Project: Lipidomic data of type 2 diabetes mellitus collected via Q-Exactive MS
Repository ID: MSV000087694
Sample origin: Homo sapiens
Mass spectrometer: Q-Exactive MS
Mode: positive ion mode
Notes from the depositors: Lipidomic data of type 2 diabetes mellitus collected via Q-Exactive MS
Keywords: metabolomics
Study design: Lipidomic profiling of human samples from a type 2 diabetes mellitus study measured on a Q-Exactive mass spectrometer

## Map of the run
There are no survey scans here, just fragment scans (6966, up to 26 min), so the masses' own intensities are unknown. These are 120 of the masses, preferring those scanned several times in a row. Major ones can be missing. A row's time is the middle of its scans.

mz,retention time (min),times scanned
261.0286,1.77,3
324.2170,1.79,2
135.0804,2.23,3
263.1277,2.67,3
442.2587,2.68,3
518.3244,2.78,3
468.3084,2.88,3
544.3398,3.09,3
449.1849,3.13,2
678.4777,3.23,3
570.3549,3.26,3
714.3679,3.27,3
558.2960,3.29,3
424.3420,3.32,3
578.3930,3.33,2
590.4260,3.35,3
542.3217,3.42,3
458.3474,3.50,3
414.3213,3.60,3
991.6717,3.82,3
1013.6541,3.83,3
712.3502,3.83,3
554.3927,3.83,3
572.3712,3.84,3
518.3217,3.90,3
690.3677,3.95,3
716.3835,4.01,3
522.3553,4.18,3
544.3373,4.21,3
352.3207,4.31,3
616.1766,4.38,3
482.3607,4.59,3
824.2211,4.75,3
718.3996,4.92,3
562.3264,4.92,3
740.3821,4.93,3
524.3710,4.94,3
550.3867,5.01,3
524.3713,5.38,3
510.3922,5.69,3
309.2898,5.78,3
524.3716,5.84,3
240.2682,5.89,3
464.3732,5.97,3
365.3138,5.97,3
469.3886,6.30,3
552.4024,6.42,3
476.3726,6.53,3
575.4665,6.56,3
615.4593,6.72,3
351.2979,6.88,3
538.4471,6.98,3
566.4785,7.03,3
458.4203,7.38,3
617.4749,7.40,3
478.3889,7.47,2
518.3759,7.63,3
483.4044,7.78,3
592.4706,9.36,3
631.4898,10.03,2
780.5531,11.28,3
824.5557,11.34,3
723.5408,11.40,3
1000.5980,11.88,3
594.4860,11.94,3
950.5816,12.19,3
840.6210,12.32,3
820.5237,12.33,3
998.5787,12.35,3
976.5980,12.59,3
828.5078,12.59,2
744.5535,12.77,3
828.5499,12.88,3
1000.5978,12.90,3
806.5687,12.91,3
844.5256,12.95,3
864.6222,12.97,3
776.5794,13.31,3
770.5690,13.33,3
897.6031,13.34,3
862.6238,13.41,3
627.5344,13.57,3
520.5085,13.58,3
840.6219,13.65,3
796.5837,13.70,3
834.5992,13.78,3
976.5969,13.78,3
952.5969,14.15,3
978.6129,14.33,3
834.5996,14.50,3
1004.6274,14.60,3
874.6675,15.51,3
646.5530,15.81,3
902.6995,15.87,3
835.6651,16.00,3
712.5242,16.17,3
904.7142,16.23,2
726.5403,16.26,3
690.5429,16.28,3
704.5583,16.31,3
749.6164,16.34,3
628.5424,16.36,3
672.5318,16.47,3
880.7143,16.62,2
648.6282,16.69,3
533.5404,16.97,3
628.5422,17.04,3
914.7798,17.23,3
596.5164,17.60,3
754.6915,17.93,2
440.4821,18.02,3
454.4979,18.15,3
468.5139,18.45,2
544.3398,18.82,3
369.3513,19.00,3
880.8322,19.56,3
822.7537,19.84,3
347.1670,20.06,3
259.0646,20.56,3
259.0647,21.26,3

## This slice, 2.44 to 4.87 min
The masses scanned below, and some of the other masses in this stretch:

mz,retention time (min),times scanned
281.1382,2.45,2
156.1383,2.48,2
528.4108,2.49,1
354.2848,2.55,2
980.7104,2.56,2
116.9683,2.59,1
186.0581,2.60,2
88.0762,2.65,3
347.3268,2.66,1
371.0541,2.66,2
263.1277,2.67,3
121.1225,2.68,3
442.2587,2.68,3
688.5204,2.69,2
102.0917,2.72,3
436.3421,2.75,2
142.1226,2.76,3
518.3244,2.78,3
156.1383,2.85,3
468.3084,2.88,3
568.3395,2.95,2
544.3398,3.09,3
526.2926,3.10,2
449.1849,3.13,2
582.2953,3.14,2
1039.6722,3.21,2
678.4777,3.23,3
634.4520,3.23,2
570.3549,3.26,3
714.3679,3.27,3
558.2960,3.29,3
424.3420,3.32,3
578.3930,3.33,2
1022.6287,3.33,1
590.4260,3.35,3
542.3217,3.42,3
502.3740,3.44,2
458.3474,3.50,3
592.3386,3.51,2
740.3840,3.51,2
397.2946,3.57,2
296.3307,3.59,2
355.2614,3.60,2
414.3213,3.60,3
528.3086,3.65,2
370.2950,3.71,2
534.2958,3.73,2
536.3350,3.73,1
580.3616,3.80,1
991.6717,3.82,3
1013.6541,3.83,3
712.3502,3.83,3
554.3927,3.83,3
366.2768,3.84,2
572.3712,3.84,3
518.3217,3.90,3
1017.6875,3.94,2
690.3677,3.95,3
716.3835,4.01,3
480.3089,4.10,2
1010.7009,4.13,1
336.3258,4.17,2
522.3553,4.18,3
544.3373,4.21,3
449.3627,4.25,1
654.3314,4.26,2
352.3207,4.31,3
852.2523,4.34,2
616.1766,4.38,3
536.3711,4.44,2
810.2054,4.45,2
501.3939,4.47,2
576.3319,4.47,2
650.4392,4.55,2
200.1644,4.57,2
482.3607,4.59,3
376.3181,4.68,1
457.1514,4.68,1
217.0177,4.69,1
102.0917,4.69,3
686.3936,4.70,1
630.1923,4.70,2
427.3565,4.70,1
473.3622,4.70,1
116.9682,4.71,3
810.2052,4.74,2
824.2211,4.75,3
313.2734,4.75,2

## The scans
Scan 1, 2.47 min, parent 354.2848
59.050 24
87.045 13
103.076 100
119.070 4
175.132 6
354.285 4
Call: Ion C17H40NO6+, likely [M+NH4]+ of C17H36O6; structure open. Likely class: Organooxygen compounds.
Assigned peaks: 354.285 C17H40NO6+ (precursor); 103.076 C5H11O2+; 87.045 C4H7O2+; 59.050 C3H7O+
Structure candidates for C17H36O6 [M+NH4]+, most likely first: CCCCOCCOCCOCOCCOCCOCCCC (0.42); other (0.58)

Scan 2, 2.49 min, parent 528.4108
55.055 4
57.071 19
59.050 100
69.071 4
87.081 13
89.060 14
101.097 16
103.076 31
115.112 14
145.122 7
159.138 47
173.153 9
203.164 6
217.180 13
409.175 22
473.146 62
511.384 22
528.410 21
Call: Ion C26H58NO9+, likely [M+NH4]+ of C26H54O9; structure open. Likely class: Organooxygen compounds.
Assigned peaks: 528.410 C26H58NO9+ (precursor); 511.384 C26H55O9+ (NH3 lost); 217.180 C12H25O3+; 203.164 C11H23O3+; 173.153 C10H21O2+; 159.138 C9H19O2+; 145.122 C8H17O2+; 115.112 C7H15O+; 103.076 C5H11O2+; 101.097 C6H13O+; 89.060 C4H9O2+; 87.081 C5H11O+; 69.071 C5H9+; 59.050 C3H7O+; 57.071 C4H9+; 55.055 C4H7+

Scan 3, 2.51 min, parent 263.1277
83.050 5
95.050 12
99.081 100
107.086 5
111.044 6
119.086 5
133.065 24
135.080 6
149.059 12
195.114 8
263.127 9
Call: The ion is C15H19O4+.
Assigned peaks: 263.127 C15H19O4+ (precursor); 149.059 C9H9O2+ (C6H10O2 lost); 135.080 C9H11O+ (C6H8O3 lost); 133.065 C9H9O+ (C6H10O3 lost); 119.086 C9H11+ (C6H8O4 lost); 111.044 C6H7O2+ (C9H12O2 lost); 107.086 C8H11+ (C7H8O4 lost); 99.081 C6H11O+ (C9H8O3 lost); 95.050 C6H7O+ (C9H12O3 lost); 83.050 C5H7O+ (C10H12O3 lost)

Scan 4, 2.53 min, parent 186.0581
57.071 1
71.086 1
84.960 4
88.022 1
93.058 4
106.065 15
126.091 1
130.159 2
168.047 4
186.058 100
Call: Best ion formula, uncertain: C8H12NO2S+.
Assigned peaks: 186.058 C8H12NO2S+ (precursor); 168.047 C8H10NOS+ (H2O lost); 126.091 C7H12NO+ (COS lost); 106.065 C7H8N+ (CH4O2S lost); 93.058 C6H7N+•; 88.022 C3H6NS+ (C5H6O2 lost); 71.086 C5H11+ (C3HNO2S lost); 57.071 C4H9+ (C4H3NO2S lost)

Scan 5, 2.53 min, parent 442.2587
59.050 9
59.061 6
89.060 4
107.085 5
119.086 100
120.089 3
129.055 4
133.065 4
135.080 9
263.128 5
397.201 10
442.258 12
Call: Best ion formula, uncertain: C26H36NO5+. This ion alone may not settle the call.
Assigned peaks: 442.258 C26H36NO5+ (precursor); 397.201 C24H29O5+ (C2H7N lost); 263.128 C15H19O4+ (C11H17NO lost); 135.080 C9H11O+; 133.065 C9H9O+; 129.055 C6H9O3+; 119.086 C9H11+; 107.085 C8H11+; 59.050 C3H7O+

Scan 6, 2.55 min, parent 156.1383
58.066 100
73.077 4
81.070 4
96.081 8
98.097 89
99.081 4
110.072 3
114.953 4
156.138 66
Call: [M+H]+ of C9H17NO; best candidate, uncertain: Triacetonamine, CC1(C)CC(=O)CC(C)(C)N1.
Assigned peaks: 156.138 C9H18NO+ (precursor); 99.081 C6H11O+ (C3H7N lost); 98.097 C6H12N+ (C3H6O lost); 96.081 C6H10N+ (C3H8O lost); 58.066 C3H8N+ (C6H10O lost)
Structure candidates for C9H17NO [M+H]+, most likely first: Triacetonamine, CC1(C)CC(=O)CC(C)(C)N1 (0.66); other (0.34)

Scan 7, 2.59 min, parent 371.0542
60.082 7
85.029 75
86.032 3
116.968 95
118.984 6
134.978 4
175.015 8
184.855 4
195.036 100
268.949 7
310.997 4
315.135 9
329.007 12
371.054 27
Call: Reads as metal adduct ion. A better scan would help confirm this.

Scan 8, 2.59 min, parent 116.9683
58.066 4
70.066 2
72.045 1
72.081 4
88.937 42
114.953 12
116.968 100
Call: Reads as inorganic or metal-containing ion.

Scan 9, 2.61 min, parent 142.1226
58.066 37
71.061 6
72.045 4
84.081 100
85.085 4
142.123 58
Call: Ion C8H16NO+, likely [M+H]+ of C8H15NO; structure open.
Assigned peaks: 142.123 C8H16NO+ (precursor); 84.081 C5H10N+ (C3H6O lost); 58.066 C3H8N+ (C5H8O lost)

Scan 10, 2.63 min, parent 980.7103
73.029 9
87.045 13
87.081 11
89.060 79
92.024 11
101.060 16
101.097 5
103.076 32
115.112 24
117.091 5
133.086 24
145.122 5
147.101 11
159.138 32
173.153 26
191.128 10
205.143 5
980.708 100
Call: By mass alone: 117.091 C6H13O2+, 115.112 C7H15O+, 103.076 C5H11O2+, 101.097 C6H13O+, 101.060 C5H9O2+, 89.060 C4H9O2+, 87.081 C5H11O+, 87.045 C4H7O2+, 73.029 C3H5O2+. Often a marker: 89.060 (polyethylene glycol unit); isomers are possible.

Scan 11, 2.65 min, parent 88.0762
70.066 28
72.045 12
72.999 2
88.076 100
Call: Ion C4H10NO+, likely [M+H]+ of C4H9NO; structure open.
Assigned peaks: 88.076 C4H10NO+ (precursor); 72.045 C3H6NO+ (CH4 lost); 70.066 C4H8N+ (H2O lost)

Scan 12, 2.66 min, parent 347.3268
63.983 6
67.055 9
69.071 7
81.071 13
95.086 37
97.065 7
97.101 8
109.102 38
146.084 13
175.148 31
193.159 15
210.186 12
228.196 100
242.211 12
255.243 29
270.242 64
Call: By mass alone: 109.102 C8H13+, 97.101 C7H13+, 97.065 C6H9O+, 95.086 C7H11+, 81.071 C6H9+, 69.071 C5H9+.

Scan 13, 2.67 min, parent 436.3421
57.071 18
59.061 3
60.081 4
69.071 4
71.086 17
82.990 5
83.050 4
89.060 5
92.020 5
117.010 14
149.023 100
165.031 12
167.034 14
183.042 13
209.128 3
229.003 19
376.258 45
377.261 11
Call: Ion C26H46NO4+, likely [M+NH4]+ of C26H42O4; structure open. Likely class: Benzene and substituted derivatives.
Assigned peaks: 167.034 C8H7O4+; 149.023 C8H5O3+; 71.086 C5H11+; 69.071 C5H9+; 57.071 C4H9+

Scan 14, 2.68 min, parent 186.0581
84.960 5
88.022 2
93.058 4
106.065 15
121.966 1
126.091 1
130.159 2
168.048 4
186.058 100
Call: Best ion formula, uncertain: C8H12NO2S+.
Assigned peaks: 186.058 C8H12NO2S+ (precursor); 168.048 C8H10NOS+ (H2O lost); 126.091 C7H12NO+ (COS lost); 106.065 C7H8N+ (CH4O2S lost); 93.058 C6H7N+•; 88.022 C3H6NS+ (C5H6O2 lost)

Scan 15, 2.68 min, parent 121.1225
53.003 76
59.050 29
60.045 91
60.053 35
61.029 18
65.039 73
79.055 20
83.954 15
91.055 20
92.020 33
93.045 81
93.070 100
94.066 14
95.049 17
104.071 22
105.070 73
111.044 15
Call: Not annotated.

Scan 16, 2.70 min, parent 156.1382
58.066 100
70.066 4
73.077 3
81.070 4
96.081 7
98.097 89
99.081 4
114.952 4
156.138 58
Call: [M+H]+ of C9H17NO; best candidate, uncertain: Triacetonamine, CC1(C)CC(=O)CC(C)(C)N1.
Assigned peaks: 156.138 C9H18NO+ (precursor); 99.081 C6H11O+ (C3H7N lost); 98.097 C6H12N+ (C3H6O lost); 96.081 C6H10N+ (C3H8O lost); 81.070 C6H9+ (C3H9NO lost); 58.066 C3H8N+ (C6H10O lost)
Structure candidates for C9H17NO [M+H]+, most likely first: Triacetonamine, CC1(C)CC(=O)CC(C)(C)N1 (0.66); other (0.34)

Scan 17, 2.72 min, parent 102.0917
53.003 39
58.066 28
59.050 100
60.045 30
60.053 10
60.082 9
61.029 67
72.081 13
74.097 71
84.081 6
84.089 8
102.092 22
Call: Best ion formula, uncertain: C5H12NO+.
Assigned peaks: 102.092 C5H12NO+ (precursor); 84.081 C5H10N+ (H2O lost); 74.097 C4H12N+ (CO lost); 72.081 C4H10N+ (CH2O lost); 60.082 C3H10N+ (C2H2O lost); 60.045 C2H6NO+ (C3H6 lost); 59.050 C3H7O+ (C2H5N lost); 58.066 C3H8N+ (C2H4O lost)

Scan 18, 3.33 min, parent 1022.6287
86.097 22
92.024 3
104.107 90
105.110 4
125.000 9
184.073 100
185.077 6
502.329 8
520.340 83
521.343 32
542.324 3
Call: By mass alone: 104.107 C5H14NO+, 86.097 C5H12N+. Often a marker: 104.107 (choline); isomers are possible.

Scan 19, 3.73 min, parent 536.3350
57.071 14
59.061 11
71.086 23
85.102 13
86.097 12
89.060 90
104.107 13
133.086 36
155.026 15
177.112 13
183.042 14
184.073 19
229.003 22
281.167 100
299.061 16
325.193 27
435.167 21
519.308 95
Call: By mass alone: 133.086 C6H13O3+, 104.107 C5H14NO+, 89.060 C4H9O2+, 86.097 C5H12N+, 85.102 C6H13+, 59.061 C2H7N2+. Often a marker: 133.086 (polyethylene glycol unit), 89.060 (polyethylene glycol unit); isomers are possible.

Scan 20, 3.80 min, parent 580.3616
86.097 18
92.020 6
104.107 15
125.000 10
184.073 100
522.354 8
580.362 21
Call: Ion C28H55NO9P+, likely [M+H]+ of C28H54NO9P; structure open. Likely class: Glycerophospholipids.
Assigned peaks: 580.362 C28H55NO9P+ (precursor); 184.073 C5H15NO4P+; 125.000 C2H6O4P+; 104.107 C5H14NO+; 86.097 C5H12N+

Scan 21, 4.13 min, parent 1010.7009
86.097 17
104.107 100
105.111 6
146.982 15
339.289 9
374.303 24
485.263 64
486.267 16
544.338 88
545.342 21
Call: By mass alone: 104.107 C5H14NO+, 86.097 C5H12N+. Often a marker: 104.107 (choline), 86.097 (leucine or isoleucine immonium); isomers are possible.

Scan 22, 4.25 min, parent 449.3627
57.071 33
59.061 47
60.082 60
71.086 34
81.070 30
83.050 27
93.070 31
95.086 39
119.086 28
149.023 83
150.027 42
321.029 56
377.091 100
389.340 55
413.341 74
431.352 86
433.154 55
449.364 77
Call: Best ion formula, uncertain: C28H49O4+.

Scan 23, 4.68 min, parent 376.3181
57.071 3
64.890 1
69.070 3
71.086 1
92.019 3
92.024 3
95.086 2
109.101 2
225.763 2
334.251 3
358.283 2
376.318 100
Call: The ion is C22H43NNaO2+. This ion alone may not settle the call.
Assigned peaks: 376.318 C22H43NNaO2+ (precursor); 109.101 C8H13+; 95.086 C7H11+; 71.086 C5H11+; 69.070 C5H9+; 57.071 C4H9+

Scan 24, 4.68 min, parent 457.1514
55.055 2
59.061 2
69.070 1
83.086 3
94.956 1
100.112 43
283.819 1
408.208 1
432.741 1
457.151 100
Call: Best ion formula, uncertain: C19H32NaO7P2+. This ion alone may not settle the call.

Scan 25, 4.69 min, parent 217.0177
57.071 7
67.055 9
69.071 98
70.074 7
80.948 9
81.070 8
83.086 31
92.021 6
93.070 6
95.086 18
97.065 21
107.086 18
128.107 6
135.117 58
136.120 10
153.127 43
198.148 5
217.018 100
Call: By mass alone: 97.065 C6H9O+, 93.070 C7H9+, 81.070 C6H9+, 67.055 C5H7+.

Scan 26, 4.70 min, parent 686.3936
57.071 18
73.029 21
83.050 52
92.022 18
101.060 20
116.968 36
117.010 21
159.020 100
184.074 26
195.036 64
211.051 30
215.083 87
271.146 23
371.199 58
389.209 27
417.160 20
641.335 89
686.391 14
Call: By mass alone: 101.060 C5H9O2+, 83.050 C5H7O+, 73.029 C3H5O2+, 57.071 C4H9+.

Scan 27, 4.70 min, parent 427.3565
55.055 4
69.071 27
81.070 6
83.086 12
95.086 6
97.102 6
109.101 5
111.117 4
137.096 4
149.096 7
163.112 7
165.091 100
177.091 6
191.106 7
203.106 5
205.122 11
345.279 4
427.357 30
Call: [M+H]+ of C29H46O2; a weak lead is CC(C)=CCCC(C)=CCCC(C)CCCC1(C)CCc2c(C)c(O)c(C)c(C)c2O1 or something close to it. Likely class: Prenol lipids.
Assigned peaks: 427.357 C29H47O2+ (precursor); 205.122 C13H17O2+; 203.106 C13H15O2+; 177.091 C11H13O2+; 165.091 C10H13O2+; 163.112 C11H15O+; 149.096 C10H13O+; 111.117 C8H15+; 109.101 C8H13+; 97.102 C7H13+; 95.086 C7H11+; 83.086 C6H11+; 81.070 C6H9+; 69.071 C5H9+
Structure candidates for C29H46O2 [M+H]+, most likely first: CC(C)=CCCC(C)=CCCC(C)CCCC1(C)CCc2c(C)c(O)c(C)c(C)c2O1 (0.42); other (0.58)

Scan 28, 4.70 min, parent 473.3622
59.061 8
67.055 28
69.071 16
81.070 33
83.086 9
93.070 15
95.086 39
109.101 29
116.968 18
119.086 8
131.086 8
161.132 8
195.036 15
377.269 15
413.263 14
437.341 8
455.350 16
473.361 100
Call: Candidate ion formulas, none certain: C30H49O4+ 0.94. Under C30H49O4+: fragment formulas: 377.269 C23H37O4+, 161.132 C12H17+, 131.086 C10H11+, 119.086 C9H11+, 109.101 C8H13+, 95.086 C7H11+, 93.070 C7H9+, 83.086 C6H11+, 81.070 C6H9+, 69.071 C5H9+, 67.055 C5H7+.

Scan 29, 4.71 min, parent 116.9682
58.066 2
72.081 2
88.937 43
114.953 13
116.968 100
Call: Reads as inorganic or metal-containing ion.

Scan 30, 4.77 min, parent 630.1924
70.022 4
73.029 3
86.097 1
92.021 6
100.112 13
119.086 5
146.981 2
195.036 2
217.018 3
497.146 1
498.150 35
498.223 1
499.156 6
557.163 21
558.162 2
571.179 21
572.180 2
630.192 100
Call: By mass alone: 119.086 C9H11+, 100.112 C6H14N+, 73.029 C3H5O2+.

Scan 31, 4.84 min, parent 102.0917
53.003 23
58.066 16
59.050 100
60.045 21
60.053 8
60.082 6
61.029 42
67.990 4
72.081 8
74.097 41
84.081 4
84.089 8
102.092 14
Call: Best ion formula, uncertain: C5H12NO+. May be an in-source fragment.
Assigned peaks: 102.092 C5H12NO+ (precursor); 74.097 C4H12N+ (CO lost); 72.081 C4H10N+ (CH2O lost); 60.082 C3H10N+ (C2H2O lost); 60.045 C2H6NO+ (C3H6 lost); 59.050 C3H7O+ (C2H5N lost); 58.066 C3H8N+ (C2H4O lost)

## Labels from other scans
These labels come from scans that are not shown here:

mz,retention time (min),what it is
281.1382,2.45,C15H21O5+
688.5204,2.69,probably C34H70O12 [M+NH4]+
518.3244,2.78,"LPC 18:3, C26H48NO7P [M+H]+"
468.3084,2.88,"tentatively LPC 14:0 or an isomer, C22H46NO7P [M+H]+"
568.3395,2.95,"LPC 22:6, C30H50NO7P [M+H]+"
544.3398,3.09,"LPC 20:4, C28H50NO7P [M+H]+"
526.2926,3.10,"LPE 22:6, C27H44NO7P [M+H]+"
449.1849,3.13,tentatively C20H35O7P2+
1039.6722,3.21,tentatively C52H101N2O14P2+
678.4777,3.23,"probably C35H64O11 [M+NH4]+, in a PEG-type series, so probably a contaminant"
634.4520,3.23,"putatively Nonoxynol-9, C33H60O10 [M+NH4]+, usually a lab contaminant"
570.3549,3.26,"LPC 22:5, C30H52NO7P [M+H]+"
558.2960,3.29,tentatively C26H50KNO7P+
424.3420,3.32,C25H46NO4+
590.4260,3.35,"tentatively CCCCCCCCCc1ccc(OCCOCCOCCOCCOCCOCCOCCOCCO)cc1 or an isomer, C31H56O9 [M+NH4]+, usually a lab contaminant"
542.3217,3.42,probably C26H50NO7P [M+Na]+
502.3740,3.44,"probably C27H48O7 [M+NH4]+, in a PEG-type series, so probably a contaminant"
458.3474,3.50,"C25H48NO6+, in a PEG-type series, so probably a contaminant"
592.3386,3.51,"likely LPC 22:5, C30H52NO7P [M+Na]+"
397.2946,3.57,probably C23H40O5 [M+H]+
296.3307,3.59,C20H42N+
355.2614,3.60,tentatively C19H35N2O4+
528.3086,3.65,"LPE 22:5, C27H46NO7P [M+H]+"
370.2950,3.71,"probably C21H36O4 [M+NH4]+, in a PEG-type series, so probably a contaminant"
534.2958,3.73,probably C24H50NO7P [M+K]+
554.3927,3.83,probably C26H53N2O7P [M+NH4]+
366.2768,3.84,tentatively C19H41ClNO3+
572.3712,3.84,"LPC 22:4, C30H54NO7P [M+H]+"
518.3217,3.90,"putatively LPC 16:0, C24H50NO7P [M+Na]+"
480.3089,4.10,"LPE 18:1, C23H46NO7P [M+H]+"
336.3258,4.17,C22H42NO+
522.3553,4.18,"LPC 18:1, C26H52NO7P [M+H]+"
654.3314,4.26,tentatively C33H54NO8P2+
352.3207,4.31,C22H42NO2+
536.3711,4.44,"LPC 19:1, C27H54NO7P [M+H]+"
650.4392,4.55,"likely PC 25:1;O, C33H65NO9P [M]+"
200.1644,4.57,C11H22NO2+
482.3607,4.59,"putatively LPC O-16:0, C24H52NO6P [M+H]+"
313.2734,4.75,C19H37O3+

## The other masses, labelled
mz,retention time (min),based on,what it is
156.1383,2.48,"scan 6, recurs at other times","tentatively Triacetonamine, C9H17NO [M+H]+, usually a lab contaminant (perhaps background, or a peak's tail)"
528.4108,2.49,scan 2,probably C26H54O9 [M+NH4]+
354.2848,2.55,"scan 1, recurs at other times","probably C17H36O6 [M+NH4]+ (perhaps background, or a peak's tail)"
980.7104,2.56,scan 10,unlabelled
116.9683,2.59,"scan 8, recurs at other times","probably an inorganic or metal-containing ion (perhaps background, or a peak's tail)"
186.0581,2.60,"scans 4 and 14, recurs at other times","tentatively C8H12NO2S+ (perhaps background, or a peak's tail)"
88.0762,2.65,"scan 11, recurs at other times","probably C4H9NO [M+H]+ (perhaps background, or a peak's tail)"
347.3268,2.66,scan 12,unlabelled
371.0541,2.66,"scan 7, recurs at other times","probably a metal adduct ion (perhaps background, or a peak's tail)"
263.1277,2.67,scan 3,C15H19O4+
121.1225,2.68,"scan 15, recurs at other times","unlabelled (perhaps background, or a peak's tail)"
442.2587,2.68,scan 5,tentatively C26H36NO5+
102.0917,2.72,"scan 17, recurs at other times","tentatively C5H12NO+ (perhaps background, or a peak's tail)"
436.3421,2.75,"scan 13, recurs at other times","probably C26H42O4 [M+NH4]+ (perhaps background, or a peak's tail)"
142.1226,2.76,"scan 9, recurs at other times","probably C8H15NO [M+H]+ (perhaps background, or a peak's tail)"
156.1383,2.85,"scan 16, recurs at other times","tentatively Triacetonamine, C9H17NO [M+H]+, usually a lab contaminant (perhaps background, or a peak's tail)"
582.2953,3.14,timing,probably [M+K]+ of the molecule that gives 544.3398 (LPC 20:4)
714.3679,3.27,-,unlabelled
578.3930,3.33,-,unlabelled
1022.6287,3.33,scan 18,unlabelled
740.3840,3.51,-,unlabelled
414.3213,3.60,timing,probably [M+NH4]+ of the molecule that gives 397.2946 (C23H40O5)
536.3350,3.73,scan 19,unlabelled
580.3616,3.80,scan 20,probably C28H54NO9P [M+H]+
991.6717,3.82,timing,probably [2M+H]+ of the molecule that gives 518.3217 (putatively LPC 16:0)
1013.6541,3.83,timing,probably [2M+Na]+ of the molecule that gives 518.3217 (putatively LPC 16:0)
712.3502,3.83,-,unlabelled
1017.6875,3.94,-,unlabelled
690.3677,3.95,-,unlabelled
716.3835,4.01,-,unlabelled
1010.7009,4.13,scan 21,unlabelled
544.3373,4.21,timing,probably [M+Na]+ of the molecule that gives 522.3553 (LPC 18:1)
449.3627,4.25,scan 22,tentatively C28H49O4+
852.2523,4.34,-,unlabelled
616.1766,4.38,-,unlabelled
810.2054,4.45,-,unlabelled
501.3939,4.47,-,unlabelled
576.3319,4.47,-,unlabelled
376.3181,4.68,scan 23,probably C22H43NNaO2+
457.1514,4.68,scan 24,tentatively C19H32NaO7P2+
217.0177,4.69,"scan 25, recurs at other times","unlabelled (perhaps background, or a peak's tail)"
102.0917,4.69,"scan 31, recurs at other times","tentatively C5H12NO+ (perhaps background, or a peak's tail)"
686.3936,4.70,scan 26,unlabelled
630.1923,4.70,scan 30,unlabelled
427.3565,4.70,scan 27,"tentatively CC(C)=CCCC(C)=CCCC(C)CCCC1(C)CCc2c(C)c(O)c(C)c(C)c2O1 or an isomer, C29H46O2 [M+H]+"
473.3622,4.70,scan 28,unlabelled
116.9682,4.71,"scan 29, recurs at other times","probably an inorganic or metal-containing ion (perhaps background, or a peak's tail)"
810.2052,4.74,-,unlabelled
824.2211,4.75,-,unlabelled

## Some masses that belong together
- At 3.09 min, 2 masses probably come from one molecule, LPC 20:4 (C28H50NO7P): 544.3398 [M+H]+ and 582.2953 [M+K]+.
- At 3.57 min, 2 masses probably come from one molecule, C23H40O5: 397.2946 [M+H]+ and 414.3213 [M+NH4]+.
- At 3.90 min, 3 masses probably come from one molecule, putatively LPC 16:0 (C24H50NO7P): 518.3217 [M+Na]+, 991.6717 [2M+H]+ and 1013.6541 [2M+Na]+.
- At 4.18 min, 2 masses probably come from one molecule, LPC 18:1 (C26H52NO7P): 522.3553 [M+H]+ and 544.3373 [M+Na]+.